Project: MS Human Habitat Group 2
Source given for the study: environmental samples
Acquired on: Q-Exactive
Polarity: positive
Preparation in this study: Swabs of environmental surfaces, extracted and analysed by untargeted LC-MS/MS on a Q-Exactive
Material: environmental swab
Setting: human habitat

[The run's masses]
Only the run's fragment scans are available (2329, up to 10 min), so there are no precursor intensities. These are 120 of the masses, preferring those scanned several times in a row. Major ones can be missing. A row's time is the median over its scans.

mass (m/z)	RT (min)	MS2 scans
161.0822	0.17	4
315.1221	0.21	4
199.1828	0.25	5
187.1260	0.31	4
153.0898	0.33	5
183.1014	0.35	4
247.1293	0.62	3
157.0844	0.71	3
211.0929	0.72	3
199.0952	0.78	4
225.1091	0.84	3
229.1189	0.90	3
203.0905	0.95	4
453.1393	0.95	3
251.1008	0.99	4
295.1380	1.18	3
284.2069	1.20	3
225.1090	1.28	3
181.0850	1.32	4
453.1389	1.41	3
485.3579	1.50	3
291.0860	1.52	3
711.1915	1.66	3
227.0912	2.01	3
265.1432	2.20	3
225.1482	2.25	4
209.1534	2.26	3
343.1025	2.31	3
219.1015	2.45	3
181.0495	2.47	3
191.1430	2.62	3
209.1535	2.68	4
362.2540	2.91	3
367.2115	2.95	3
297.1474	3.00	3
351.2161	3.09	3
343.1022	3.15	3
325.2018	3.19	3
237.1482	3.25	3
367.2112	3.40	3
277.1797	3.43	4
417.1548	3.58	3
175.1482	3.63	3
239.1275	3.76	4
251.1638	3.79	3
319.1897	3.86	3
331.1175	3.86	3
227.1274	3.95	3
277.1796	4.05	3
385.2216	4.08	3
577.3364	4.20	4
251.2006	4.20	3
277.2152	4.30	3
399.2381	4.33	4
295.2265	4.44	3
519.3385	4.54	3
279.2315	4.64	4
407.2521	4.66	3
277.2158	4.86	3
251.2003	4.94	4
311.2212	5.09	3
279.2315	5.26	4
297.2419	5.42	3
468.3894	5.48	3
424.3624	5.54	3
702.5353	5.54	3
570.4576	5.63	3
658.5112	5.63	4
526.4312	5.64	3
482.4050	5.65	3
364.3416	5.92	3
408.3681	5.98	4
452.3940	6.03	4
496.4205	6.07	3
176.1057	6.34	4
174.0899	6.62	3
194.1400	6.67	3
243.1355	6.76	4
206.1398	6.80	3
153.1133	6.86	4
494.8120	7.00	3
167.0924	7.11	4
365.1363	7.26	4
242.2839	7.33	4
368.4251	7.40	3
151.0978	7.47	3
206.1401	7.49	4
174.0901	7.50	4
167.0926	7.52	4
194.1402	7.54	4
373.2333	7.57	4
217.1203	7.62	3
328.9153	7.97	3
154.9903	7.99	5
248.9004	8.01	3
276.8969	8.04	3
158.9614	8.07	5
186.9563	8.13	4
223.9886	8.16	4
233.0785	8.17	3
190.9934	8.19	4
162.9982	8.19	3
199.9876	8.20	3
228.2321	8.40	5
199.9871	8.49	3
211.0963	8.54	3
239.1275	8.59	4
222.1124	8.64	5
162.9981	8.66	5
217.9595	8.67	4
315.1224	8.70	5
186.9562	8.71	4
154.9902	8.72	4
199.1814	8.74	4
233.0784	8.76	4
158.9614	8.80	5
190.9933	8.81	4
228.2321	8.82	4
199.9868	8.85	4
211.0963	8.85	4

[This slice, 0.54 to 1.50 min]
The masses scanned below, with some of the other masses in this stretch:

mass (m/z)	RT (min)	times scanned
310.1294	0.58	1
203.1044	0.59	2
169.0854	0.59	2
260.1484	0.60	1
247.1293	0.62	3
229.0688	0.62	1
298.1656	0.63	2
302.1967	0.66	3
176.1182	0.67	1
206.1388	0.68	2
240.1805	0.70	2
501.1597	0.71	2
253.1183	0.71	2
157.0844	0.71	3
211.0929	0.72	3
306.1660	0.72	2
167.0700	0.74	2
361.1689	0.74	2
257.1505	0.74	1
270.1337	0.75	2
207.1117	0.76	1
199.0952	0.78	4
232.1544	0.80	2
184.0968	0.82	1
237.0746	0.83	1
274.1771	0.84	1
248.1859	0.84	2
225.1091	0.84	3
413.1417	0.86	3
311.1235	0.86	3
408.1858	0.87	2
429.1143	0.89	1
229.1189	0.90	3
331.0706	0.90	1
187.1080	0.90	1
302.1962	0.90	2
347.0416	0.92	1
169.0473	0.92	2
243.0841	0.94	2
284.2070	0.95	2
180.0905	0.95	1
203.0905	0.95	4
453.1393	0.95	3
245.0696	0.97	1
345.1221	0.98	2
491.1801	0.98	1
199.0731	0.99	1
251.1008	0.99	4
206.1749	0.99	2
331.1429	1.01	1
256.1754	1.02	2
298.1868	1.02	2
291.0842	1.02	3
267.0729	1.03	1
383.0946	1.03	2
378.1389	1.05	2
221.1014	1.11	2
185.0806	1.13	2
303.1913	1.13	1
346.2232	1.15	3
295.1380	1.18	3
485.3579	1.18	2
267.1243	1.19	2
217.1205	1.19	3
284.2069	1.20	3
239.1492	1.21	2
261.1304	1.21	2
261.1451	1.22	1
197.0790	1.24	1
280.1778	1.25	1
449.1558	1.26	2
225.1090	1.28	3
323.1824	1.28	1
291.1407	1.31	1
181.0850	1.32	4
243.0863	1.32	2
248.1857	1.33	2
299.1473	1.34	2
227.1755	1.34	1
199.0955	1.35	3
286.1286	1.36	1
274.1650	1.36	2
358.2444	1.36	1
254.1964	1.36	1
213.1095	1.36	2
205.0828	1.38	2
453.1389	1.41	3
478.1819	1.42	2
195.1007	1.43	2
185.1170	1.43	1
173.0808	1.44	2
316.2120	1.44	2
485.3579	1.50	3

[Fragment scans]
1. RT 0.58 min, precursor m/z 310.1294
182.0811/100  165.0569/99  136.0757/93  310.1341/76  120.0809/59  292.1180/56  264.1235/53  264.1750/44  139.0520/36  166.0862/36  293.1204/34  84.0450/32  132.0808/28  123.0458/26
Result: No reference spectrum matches. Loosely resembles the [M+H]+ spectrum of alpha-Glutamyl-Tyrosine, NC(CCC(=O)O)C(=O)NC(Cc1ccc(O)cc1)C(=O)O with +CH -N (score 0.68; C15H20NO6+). Candidate ion formulas, none certain: C15H20NO6+, score 0.71. Top candidate: [M+H]+ of C15H19NO6. Assuming C15H20NO6+: fragments: 292.1180 C15H18NO5+, 264.1235 C14H18NO4+, 182.0811 C9H12NO3+, 166.0862 C9H12NO2+, 136.0757 C8H10NO+, 132.0808 C9H10N+, 120.0809 C8H10N+, 84.0450 C4H6NO+. Neutral losses: H2O to 292.1180, CH2O2 to 264.1235.

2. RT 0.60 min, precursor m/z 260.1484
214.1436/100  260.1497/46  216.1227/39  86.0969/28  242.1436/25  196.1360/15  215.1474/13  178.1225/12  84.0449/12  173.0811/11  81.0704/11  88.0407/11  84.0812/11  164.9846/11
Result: Best ion formula, uncertain: C12H22NO5+. This scan alone may not settle the call. Estimated probability 0.81.
Assigned peaks: m/z 260.1497 C12H22NO5+ precursor | m/z 216.1227 C10H18NO4+ (C2H4O lost) | m/z 214.1436 C11H20NO3+ (CH2O2 lost) | m/z 178.1225 C11H16NO+ | m/z 173.0811 C8H13O4+ (C4H9NO lost) | m/z 86.0969 C5H12N+ | m/z 84.0812 C5H10N+ | m/z 84.0449 C4H6NO+ | m/z 81.0704 C6H9+

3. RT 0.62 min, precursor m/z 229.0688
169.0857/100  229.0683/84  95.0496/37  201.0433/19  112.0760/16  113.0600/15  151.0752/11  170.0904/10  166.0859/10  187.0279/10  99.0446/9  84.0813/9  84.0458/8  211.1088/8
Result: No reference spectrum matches. No confident formula. Small ions: 113.0600 C6H9O2+, 99.0446 C5H7O2+.

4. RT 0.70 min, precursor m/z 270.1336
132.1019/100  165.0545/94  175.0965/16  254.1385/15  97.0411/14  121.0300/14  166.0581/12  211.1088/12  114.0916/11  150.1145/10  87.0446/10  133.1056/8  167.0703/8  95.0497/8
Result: [M+H]+ of C13H19NO5; a weak lead is 2-[bis(2-hydroxyethyl)amino]ethyl 2-hydroxybenzoate, O=C(OCCN(CCO)CCO)c1ccccc1O or something close to it. Estimated probability 0.50.
Structure candidates for C13H19NO5 [M+H]+, most likely first: 2-[bis(2-hydroxyethyl)amino]ethyl 2-hydroxybenzoate, O=C(OCCN(CCO)CCO)c1ccccc1O (0.18) | O=C(OCCN(CCO)CCO)c1ccc(O)cc1 (in silico) (0.03) | something else (0.79)
Assigned peaks: m/z 175.0965 C8H15O4+ (C5H5NO lost) | m/z 167.0703 C9H11O3+ | m/z 165.0545 C9H9O3+ | m/z 132.1019 C6H14NO2+ | m/z 114.0916 C6H12NO+ | m/z 95.0497 C6H7O+ | m/z 87.0446 C4H7O2+

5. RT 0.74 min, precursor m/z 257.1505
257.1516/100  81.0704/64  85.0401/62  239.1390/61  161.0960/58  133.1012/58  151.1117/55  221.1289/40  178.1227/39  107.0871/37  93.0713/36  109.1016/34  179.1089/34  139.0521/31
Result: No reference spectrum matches. Candidate ion formulas, none certain: C12H21N2O4+, score 0.56. Top candidate: [M+H]+ of C12H20N2O4. Assuming C12H21N2O4+: peaks explained: 239.1390 C12H19N2O3+, 221.1289 C12H17N2O2+, 178.1227 C11H16NO+, 161.0960 C11H13O+, 151.1117 C10H15O+, 133.1012 C10H13+, 109.1016 C8H13+, 85.0401 C3H5N2O+, 81.0704 C6H9+. Neutral losses: 2 H2O to 221.1289.

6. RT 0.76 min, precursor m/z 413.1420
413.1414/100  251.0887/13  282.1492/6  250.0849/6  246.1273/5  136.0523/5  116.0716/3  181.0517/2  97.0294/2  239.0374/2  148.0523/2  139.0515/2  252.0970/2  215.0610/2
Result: [M+Na]+ of C17H26O10; a weak lead is COc1cc(CC(O)CO)cc(OC)c1OC1OC(CO)C(O)C(O)C1O or something close to it. Estimated probability 0.62.
Assigned peaks: m/z 413.1414 C17H26NaO10+ precursor | m/z 251.0887 C11H16NaO5+ | m/z 239.0374 C5H12NaO9+ | m/z 148.0523 C9H8O2+• | m/z 136.0523 C8H8O2+• | m/z 97.0294 C5H5O2+

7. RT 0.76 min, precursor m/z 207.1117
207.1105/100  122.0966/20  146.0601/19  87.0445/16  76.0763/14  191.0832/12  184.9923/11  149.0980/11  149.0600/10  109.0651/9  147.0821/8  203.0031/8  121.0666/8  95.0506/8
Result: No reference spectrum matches. No confident formula. Small ions: 122.0966 C8H12N+, 109.0651 C7H9O+, 87.0445 C4H7O2+, 76.0763 C3H10NO+.

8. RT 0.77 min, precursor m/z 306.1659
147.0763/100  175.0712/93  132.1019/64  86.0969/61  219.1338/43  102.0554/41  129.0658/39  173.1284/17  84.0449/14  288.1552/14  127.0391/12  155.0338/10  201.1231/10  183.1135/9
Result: Likely formula C12H23N3O6 ([M+H]+, ion C12H24N3O6+). Estimated probability 0.98. Likely class: Polypeptides.
Structure candidates for C12H23N3O6 [M+H]+, most likely first: Ser-Ser-Leu, CC(C)CC(NC(=O)C(CO)NC(=O)C(N)CO)C(=O)O (0.49) | Ser-Ser-Ile, CCC(C)C(NC(=O)C(CO)NC(=O)C(N)CO)C(=O)O (0.10) | something else (0.41)
Assigned peaks: m/z 288.1552 C12H22N3O5+ (H2O lost) | m/z 219.1338 C9H19N2O4+ (C3H5NO2 lost) | m/z 201.1231 C9H17N2O3+ | m/z 183.1135 C9H15N2O2+ | m/z 175.0712 C6H11N2O4+ | m/z 173.1284 C8H17N2O2+ | m/z 155.0338 C7H7O4+ | m/z 147.0763 C5H11N2O3+ | m/z 132.1019 C6H14NO2+ | m/z 129.0658 C5H9N2O2+ | m/z 127.0391 C6H7O3+ | m/z 102.0554 C4H8NO2+ | m/z 86.0969 C5H12N+ | m/z 84.0449 C4H6NO+

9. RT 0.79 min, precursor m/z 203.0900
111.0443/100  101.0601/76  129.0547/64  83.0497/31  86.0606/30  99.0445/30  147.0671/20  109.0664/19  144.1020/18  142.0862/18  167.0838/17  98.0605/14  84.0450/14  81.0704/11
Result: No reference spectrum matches. No confident formula. Small ions: 142.0862 C7H12NO2+, 129.0547 C6H9O3+, 111.0443 C6H7O2+, 101.0601 C5H9O2+, 99.0445 C5H7O2+, 98.0605 C5H8NO+, 86.0606 C4H8NO+, 84.0450 C4H6NO+, 83.0497 C5H7O+, 81.0704 C6H9+.

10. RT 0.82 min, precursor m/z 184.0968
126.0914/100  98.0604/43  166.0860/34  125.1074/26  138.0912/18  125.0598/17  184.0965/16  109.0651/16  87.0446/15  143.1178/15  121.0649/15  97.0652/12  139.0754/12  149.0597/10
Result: Composition C9H14NO3+; not identified further. Estimated probability 0.99.
Assigned peaks: m/z 184.0965 C9H14NO3+ precursor | m/z 166.0860 C9H12NO2+ (H2O lost) | m/z 149.0597 C9H9O2+ (H2O + NH3 lost) | m/z 139.0754 C8H11O2+ (CH3NO lost) | m/z 138.0912 C8H12NO+ (CH2O2 lost) | m/z 126.0914 C7H12NO+ (C2H2O2 lost) | m/z 125.0598 C7H9O2+ (C2H5NO lost) | m/z 121.0649 C8H9O+ (CH5NO2 lost) | m/z 109.0651 C7H9O+ (C2H5NO2 lost) | m/z 98.0604 C5H8NO+ (C4H6O2 lost) | m/z 97.0652 C6H9O+ (C3H5NO2 lost) | m/z 87.0446 C4H7O2+ (C5H7NO lost)

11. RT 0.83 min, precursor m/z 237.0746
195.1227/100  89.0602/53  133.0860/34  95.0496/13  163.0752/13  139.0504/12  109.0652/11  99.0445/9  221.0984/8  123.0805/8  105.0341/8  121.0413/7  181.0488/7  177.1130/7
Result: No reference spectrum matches. No confident formula. Neutral losses: C2H2O3 to 163.0752. Small ions: 133.0860 C6H13O3+, 109.0652 C7H9O+, 99.0445 C5H7O2+, 95.0496 C6H7O+, 89.0602 C4H9O2+.

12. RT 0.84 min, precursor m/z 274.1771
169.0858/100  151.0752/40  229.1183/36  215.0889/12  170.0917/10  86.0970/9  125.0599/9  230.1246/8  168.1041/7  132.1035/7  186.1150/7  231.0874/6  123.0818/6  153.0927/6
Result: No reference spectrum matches. No confident formula. Small ions: 125.0599 C7H9O2+, 86.0970 C5H12N+.

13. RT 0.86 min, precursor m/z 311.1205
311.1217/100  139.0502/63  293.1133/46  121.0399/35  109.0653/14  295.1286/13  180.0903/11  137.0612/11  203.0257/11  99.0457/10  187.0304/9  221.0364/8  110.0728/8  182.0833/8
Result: Best ion formula, uncertain: C12H20N2NaO6+. This spectrum alone may not be enough to confirm it.

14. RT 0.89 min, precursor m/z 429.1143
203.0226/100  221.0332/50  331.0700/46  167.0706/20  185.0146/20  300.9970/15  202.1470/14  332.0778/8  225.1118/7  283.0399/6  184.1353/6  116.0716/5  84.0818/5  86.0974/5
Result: Comes out with scan 6, and the two masses fit one molecule, C17H26O10, as [M+Na]+ there and [M+K]+ here. That would make the ion C17H26KO10+.

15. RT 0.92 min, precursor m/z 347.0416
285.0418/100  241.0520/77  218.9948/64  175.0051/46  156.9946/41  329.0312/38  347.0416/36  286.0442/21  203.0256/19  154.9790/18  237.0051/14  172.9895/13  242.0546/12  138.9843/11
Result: Likely metal adduct ion. Estimated probability 0.59.

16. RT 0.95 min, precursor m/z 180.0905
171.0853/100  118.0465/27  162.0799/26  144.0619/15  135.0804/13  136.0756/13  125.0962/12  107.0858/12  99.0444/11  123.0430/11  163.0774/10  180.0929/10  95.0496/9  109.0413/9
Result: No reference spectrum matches. No confident formula. Neutral losses: H2O to 162.0799. Small ions: 136.0756 C8H10NO+, 107.0858 C8H11+.

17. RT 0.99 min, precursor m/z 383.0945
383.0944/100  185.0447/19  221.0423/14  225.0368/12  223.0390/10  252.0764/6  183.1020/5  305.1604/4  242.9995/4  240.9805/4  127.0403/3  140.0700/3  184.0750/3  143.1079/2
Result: Likely formula C15H20O10 ([M+Na]+, ion C15H20NaO10+). Estimated probability 0.93.
Structure candidates for C15H20O10 [M+Na]+, most likely first: Glucosyringic acid, COc1cc(C(=O)O)cc(OC)c1OC1OC(CO)C(O)C(O)C1O (0.06) | Benzoic acid + 1O, 2MeO, O-Hex, COc1cc(C(=O)OC2OC(CO)C(O)C(O)C2O)cc(OC)c1O (0.06) | something else (0.88)
Assigned peaks: m/z 383.0944 C15H20NaO10+ precursor | m/z 225.0368 C8H10NaO6+ | m/z 221.0423 C9H10NaO5+ | m/z 185.0447 C8H9O5+ | m/z 183.1020 C10H15O3+

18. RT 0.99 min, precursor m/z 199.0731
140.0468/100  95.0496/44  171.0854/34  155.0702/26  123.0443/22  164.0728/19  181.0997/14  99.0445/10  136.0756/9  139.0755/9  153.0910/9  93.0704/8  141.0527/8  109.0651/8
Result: Best ion formula, uncertain: C11H12NaO2+. Another ion of the same compound would help confirm this. Much of the strong signal is not assigned to this ion.

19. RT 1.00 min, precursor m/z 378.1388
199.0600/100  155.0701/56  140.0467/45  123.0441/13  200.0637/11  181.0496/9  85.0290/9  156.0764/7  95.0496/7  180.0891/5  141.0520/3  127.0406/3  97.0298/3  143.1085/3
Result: Comes out with scan 17, and together they fit one molecule, C15H20O10, as [M+Na]+ there and [M+NH4]+ here. Glucosyringic acid, COc1cc(C(=O)O)cc(OC)c1OC1OC(CO)C(O)C(O)C1O or a close isomer (C15H20O10, [M+NH4]+). Estimated probability 0.94. Likely class: Tannins.
Structure candidates for C15H20O10 [M+NH4]+, most likely first: Glucosyringic acid, COc1cc(C(=O)O)cc(OC)c1OC1OC(CO)C(O)C(O)C1O (0.40) | Benzoic acid + 1O, 2MeO, O-Hex, COc1cc(C(=O)OC2OC(CO)C(O)C(O)C2O)cc(OC)c1O (0.12) | something else (0.48)
Assigned peaks: m/z 199.0600 C9H11O5+ | m/z 181.0496 C9H9O4+ | m/z 155.0701 C8H11O3+ | m/z 140.0467 C7H8O3+• | m/z 123.0441 C7H7O2+ | m/z 95.0496 C6H7O+ | m/z 85.0290 C4H5O2+

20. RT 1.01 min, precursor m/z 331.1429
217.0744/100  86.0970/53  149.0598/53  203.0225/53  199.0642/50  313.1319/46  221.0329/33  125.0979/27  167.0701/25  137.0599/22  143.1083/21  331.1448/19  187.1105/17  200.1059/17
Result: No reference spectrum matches. No confident formula. Neutral losses: H2O to 313.1319. Small ions: 86.0970 C5H12N+.

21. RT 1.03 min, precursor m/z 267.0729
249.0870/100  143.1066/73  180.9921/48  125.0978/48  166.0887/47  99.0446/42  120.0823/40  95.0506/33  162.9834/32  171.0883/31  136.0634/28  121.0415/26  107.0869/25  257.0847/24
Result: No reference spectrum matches. No confident formula. Small ions: 99.0446 C5H7O2+.

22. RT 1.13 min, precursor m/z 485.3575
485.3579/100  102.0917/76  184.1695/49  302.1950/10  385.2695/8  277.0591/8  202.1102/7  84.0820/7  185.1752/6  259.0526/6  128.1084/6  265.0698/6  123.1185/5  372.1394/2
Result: Likely formula C26H48N2O6 ([M+H]+, ion C26H49N2O6+). Estimated probability 0.95.
Structure candidates for C26H48N2O6 [M+H]+, most likely first: CC1(C)CC(OC(=O)CCC(=O)OC2CC(C)(C)N(CCO)C(C)(C)C2)CC(C)(C)N1CCO (0.49) | CCON1C(C)(C)CC(OC(=O)CCC(=O)OC2CC(C)(C)N(OCC)C(C)(C)C2)CC1(C)C (0.05) | something else (0.46)
Assigned peaks: m/z 485.3579 C26H49N2O6+ precursor | m/z 385.2695 C20H37N2O5+ | m/z 184.1695 C11H22NO+ | m/z 102.0917 C5H12NO+

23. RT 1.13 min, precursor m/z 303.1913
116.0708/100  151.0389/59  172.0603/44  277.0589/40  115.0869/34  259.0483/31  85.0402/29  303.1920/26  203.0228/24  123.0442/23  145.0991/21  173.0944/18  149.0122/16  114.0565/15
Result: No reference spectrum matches. No confident formula. Small ions: 123.0442 C7H7O2+, 116.0708 C5H10NO2+, 115.0869 C5H11N2O+, 85.0402 C3H5N2O+.

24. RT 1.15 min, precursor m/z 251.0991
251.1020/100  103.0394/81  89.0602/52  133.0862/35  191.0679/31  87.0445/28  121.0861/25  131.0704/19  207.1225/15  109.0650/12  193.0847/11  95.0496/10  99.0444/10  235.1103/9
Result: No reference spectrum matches. No confident formula. Small ions: 133.0862 C6H13O3+, 131.0704 C6H11O3+, 121.0861 C5H13O3+, 109.0650 C7H9O+, 103.0394 C4H7O3+, 99.0444 C5H7O2+, 95.0496 C6H7O+, 89.0602 C4H9O2+, 87.0445 C4H7O2+.

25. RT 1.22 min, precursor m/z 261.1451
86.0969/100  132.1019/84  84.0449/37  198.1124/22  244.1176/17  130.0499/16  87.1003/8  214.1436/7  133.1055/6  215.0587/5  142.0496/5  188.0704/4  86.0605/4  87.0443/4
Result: [M+H]+, C11H20N2O5, CC(C)CC(N=C(O)CCC(N)C(=O)O)C(=O)O, gamma-Glutamylleucine [level 2] No standard was run, so an isomer is possible.
Assigned peaks: m/z 244.1176 C11H18NO5+ (NH3 lost) | m/z 198.1124 C10H16NO3+ (CH5NO2 lost) | m/z 142.0496 C6H8NO3+ | m/z 132.1019 C6H14NO2+ | m/z 130.0499 C5H8NO3+ | m/z 86.0969 C5H12N+ | m/z 86.0605 C4H8NO+ | m/z 84.0449 C4H6NO+

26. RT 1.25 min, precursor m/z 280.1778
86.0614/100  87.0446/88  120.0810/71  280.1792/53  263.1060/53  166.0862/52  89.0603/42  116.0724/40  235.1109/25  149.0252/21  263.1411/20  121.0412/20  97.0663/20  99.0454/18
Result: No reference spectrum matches. No confident formula. Small ions: 120.0810 C8H10N+, 89.0603 C4H9O2+, 87.0446 C4H7O2+.

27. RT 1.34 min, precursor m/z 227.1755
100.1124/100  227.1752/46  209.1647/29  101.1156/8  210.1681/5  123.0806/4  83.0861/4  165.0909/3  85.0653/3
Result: Composition C12H23N2O2+; not identified further. Estimated probability 1.00.
Assigned peaks: m/z 227.1752 C12H23N2O2+ precursor | m/z 209.1647 C12H21N2O+ (H2O lost) | m/z 100.1124 C6H14N+

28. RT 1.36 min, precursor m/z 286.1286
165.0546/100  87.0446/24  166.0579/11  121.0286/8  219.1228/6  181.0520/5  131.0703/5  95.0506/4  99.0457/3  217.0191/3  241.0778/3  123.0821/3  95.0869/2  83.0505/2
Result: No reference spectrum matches. Candidate ion formulas, none certain: C13H20NO6+, score 0.71. Assuming C13H20NO6+: assigned ions: 219.1228 C10H19O5+, 165.0546 C9H9O3+, 131.0703 C6H11O3+, 121.0286 C7H5O2+, 87.0446 C4H7O2+.

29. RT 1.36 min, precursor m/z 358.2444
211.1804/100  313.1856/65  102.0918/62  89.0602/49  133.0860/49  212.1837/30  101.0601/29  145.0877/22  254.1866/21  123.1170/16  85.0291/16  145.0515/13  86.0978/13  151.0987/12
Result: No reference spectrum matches. No confident formula. Small ions: 133.0860 C6H13O3+, 123.1170 C9H15+, 102.0918 C5H12NO+, 101.0601 C5H9O2+, 89.0602 C4H9O2+, 85.0291 C4H5O2+.

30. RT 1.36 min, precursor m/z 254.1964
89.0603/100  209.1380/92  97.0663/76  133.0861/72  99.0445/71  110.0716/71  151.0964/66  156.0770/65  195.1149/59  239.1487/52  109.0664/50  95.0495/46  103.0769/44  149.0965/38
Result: Best ion formula, uncertain: C11H28NO5+.

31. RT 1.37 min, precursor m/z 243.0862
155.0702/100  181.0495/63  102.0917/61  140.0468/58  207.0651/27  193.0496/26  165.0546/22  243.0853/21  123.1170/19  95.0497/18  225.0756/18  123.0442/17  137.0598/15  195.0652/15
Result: Likely formula C11H14O6 ([M+H]+, ion C11H15O6+). Estimated probability 0.96.
Structure candidates for C11H14O6 [M+H]+, most likely first: 2,3-dihydroxy-1-(4-hydroxy-3,5-dimethoxyphenyl)propan-1-one, COc1cc(C(=O)C(O)CO)cc(OC)c1O (0.48) | methyl 2-hydroxy-2-(4-hydroxy-3,5-dimethoxyphenyl)acetate, COC(=O)C(O)c1cc(OC)c(O)c(OC)c1 (0.04) | something else (0.48)
Assigned peaks: m/z 243.0853 C11H15O6+ precursor | m/z 225.0756 C11H13O5+ (H2O lost) | m/z 207.0651 C11H11O4+ (2 H2O lost) | m/z 195.0652 C10H11O4+ (CH4O2 lost) | m/z 193.0496 C10H9O4+ | m/z 181.0495 C9H9O4+ (C2H6O2 lost) | m/z 165.0546 C9H9O3+ (C2H6O3 lost) | m/z 155.0702 C8H11O3+ (C3H4O3 lost) | m/z 140.0468 C7H8O3+• | m/z 137.0598 C8H9O2+ | m/z 123.0442 C7H7O2+ | m/z 95.0497 C6H7O+

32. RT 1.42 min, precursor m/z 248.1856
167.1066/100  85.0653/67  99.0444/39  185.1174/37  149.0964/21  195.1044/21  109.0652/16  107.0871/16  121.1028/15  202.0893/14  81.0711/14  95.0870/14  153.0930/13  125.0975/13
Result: Likely formula C12H22O4 ([M+NH4]+, ion C12H26NO4+). Estimated probability 0.84.
Assigned peaks: m/z 185.1174 C10H17O3+ | m/z 167.1066 C10H15O2+ | m/z 149.0964 C10H13O+ | m/z 109.0652 C7H9O+ | m/z 99.0444 C5H7O2+ | m/z 85.0653 C5H9O+

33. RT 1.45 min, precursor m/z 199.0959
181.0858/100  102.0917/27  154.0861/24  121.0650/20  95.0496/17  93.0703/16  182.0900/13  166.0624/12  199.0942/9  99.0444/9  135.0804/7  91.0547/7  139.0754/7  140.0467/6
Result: Likely formula C10H14O4 ([M+H]+, ion C10H15O4+). Estimated probability 0.88.
Assigned peaks: m/z 181.0858 C10H13O3+ (H2O lost) | m/z 166.0624 C9H10O3+• | m/z 139.0754 C8H11O2+ (C2H4O2 lost) | m/z 121.0650 C8H9O+ (C2H6O3 lost) | m/z 99.0444 C5H7O2+ | m/z 95.0496 C6H7O+ | m/z 93.0703 C7H9+ | m/z 91.0547 C7H7+

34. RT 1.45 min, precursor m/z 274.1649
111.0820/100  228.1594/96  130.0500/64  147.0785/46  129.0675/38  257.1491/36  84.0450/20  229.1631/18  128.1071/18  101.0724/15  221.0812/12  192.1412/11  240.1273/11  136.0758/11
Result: Likely formula C13H23NO5 ([M+H]+, ion C13H24NO5+). Much of the strong signal is not assigned to this ion.

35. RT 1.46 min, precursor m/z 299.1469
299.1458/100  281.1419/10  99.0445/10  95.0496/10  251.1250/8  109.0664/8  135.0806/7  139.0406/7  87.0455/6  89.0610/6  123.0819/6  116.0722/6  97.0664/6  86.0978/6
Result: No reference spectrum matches. No confident formula. Small ions: 99.0445 C5H7O2+, 95.0496 C6H7O+.

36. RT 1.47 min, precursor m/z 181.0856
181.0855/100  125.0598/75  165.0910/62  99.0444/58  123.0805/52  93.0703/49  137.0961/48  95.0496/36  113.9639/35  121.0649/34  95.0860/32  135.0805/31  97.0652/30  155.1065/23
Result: Appears at about the same time as scan 33, and the two masses fit one molecule, C10H14O4, as [M+H]+ there and [M+H-H2O]+ here. So this ion is probably C10H13O3+.
Assigned peaks: m/z 181.0855 C10H13O3+ precursor | m/z 137.0961 C9H13O+ (CO2 lost) | m/z 125.0598 C7H9O2+ (C3H4O lost) | m/z 121.0649 C8H9O+ (C2H4O2 lost) | m/z 99.0444 C5H7O2+ (C5H6O lost) | m/z 97.0652 C6H9O+ (C4H4O2 lost) | m/z 95.0860 C7H11+ (C3H2O3 lost) | m/z 95.0496 C6H7O+ (C4H6O2 lost) | m/z 93.0703 C7H9+ (C3H4O3 lost)

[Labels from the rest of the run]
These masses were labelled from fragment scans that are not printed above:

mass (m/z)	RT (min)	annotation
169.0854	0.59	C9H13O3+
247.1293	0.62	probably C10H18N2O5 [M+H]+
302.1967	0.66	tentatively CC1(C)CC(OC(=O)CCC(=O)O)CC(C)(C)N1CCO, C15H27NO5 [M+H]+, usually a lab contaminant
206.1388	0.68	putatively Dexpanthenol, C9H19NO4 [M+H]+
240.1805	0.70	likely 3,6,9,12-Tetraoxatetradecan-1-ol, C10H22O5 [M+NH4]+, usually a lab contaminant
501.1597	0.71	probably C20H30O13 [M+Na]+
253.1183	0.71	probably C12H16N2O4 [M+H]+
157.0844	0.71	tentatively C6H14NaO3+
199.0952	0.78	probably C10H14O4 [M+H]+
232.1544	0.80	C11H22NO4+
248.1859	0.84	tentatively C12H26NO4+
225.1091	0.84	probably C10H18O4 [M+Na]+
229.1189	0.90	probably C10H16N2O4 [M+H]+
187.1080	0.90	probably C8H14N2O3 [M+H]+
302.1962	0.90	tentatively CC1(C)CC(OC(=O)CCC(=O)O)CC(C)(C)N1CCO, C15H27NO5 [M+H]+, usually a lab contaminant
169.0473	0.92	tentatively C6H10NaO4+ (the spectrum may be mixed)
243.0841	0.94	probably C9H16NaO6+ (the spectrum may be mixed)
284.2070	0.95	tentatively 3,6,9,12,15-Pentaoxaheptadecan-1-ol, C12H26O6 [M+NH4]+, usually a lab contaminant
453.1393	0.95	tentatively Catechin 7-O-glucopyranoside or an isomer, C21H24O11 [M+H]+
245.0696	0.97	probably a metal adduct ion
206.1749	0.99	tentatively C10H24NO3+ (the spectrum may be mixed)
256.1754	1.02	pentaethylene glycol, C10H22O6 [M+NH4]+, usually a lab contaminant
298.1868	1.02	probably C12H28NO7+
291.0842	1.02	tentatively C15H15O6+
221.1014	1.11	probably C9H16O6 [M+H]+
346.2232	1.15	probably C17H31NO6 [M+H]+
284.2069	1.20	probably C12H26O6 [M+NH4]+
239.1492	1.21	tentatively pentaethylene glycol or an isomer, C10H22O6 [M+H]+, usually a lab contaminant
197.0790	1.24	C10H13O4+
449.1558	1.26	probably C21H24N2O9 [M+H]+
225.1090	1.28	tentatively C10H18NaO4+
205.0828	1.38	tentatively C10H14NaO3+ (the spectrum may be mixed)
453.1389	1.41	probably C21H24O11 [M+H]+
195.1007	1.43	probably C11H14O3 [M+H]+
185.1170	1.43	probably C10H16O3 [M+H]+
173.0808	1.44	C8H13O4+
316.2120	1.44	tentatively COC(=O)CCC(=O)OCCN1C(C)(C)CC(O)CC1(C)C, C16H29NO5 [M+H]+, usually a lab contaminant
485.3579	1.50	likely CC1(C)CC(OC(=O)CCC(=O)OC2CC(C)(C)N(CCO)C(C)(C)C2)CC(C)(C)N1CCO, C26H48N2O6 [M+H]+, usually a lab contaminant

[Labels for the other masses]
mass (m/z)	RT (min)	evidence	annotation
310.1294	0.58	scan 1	unknown
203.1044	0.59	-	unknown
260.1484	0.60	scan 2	tentatively C12H22NO5+
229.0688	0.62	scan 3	unknown
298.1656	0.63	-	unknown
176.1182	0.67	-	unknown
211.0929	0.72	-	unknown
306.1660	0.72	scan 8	probably C12H23N3O6 [M+H]+
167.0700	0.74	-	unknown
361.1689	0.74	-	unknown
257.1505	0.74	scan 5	unknown
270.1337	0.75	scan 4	tentatively 2-[bis(2-hydroxyethyl)amino]ethyl 2-hydroxybenzoate or an isomer, C13H19NO5 [M+H]+
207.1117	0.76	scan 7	unknown
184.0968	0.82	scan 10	C9H14NO3+
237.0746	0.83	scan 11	unknown
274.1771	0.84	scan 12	unknown
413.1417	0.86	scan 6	tentatively COc1cc(CC(O)CO)cc(OC)c1OC1OC(CO)C(O)C(O)C1O or an isomer, C17H26O10 [M+Na]+
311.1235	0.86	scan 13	tentatively C12H20N2NaO6+
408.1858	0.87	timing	probably [M+NH4]+ of the molecule that gives 413.1417 (tentatively COc1cc(CC(O)CO)cc(OC)c1OC1OC(CO)C(O)C(O)C1O or an isomer)
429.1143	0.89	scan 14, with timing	probably [M+K]+ of the molecule that gives 413.1417 (tentatively COc1cc(CC(O)CO)cc(OC)c1OC1OC(CO)C(O)C(O)C1O or an isomer)
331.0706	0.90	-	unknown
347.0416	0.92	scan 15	probably a metal adduct ion
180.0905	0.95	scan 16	unknown
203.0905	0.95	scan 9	unknown
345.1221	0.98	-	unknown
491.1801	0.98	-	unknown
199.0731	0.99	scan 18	tentatively C11H12NaO2+ (the spectrum may be mixed)
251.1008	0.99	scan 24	unknown
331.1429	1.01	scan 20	unknown
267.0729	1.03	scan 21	unknown
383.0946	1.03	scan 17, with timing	probably [M+Na]+ of the molecule that gives 378.1389 (Glucosyringic acid or an isomer)
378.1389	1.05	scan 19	Glucosyringic acid or an isomer, C15H20O10 [M+NH4]+
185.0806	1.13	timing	probably [M+H-2H2O]+ of the molecule that gives 221.1014 (C9H16O6)
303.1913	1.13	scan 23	unknown
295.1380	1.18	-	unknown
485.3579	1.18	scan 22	probably C26H48N2O6 [M+H]+
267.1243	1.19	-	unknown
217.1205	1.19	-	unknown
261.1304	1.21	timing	probably [M+Na]+ of the molecule that gives 239.1492 (tentatively pentaethylene glycol or an isomer), usually a lab contaminant
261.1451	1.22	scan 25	putatively gamma-Glutamylleucine or an isomer, C11H20N2O5 [M+H]+
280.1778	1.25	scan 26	unknown
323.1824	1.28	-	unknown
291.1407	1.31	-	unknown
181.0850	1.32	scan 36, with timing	probably [M+H-H2O]+ of the molecule that gives 199.0955 (C10H14O4)
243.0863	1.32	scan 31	probably C11H14O6 [M+H]+
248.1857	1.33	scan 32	probably C12H22O4 [M+NH4]+
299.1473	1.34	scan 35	unknown
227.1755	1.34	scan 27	C12H23N2O2+
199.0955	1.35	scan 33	probably C10H14O4 [M+H]+
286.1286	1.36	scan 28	unknown
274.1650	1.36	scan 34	probably C13H23NO5 [M+H]+ (the spectrum may be mixed)
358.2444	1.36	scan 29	unknown
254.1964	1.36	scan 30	tentatively C11H28NO5+
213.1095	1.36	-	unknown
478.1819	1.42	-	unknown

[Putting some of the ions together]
- At 0.86 min, 3 masses probably come from one molecule, tentatively COc1cc(CC(O)CO)cc(OC)c1OC1OC(CO)C(O)C(O)C1O or an isomer (C17H26O10): 413.1417 [M+Na]+, 408.1858 [M+NH4]+ and 429.1143 [M+K]+.
- At 1.05 min, 2 masses probably come from one molecule, Glucosyringic acid or an isomer (C15H20O10): 378.1389 [M+NH4]+ and 383.0946 [M+Na]+.
- At 1.11 min, 2 masses probably come from one molecule, C9H16O6: 221.1014 [M+H]+ and 185.0806 [M+H-2H2O]+.
- At 1.21 min, 2 masses probably come from one molecule, tentatively pentaethylene glycol or an isomer (C10H22O6), usually a lab contaminant: 239.1492 [M+H]+ and 261.1304 [M+Na]+.
- At 1.35 min, 2 masses probably come from one molecule, C10H14O4: 199.0955 [M+H]+ and 181.0850 [M+H-H2O]+.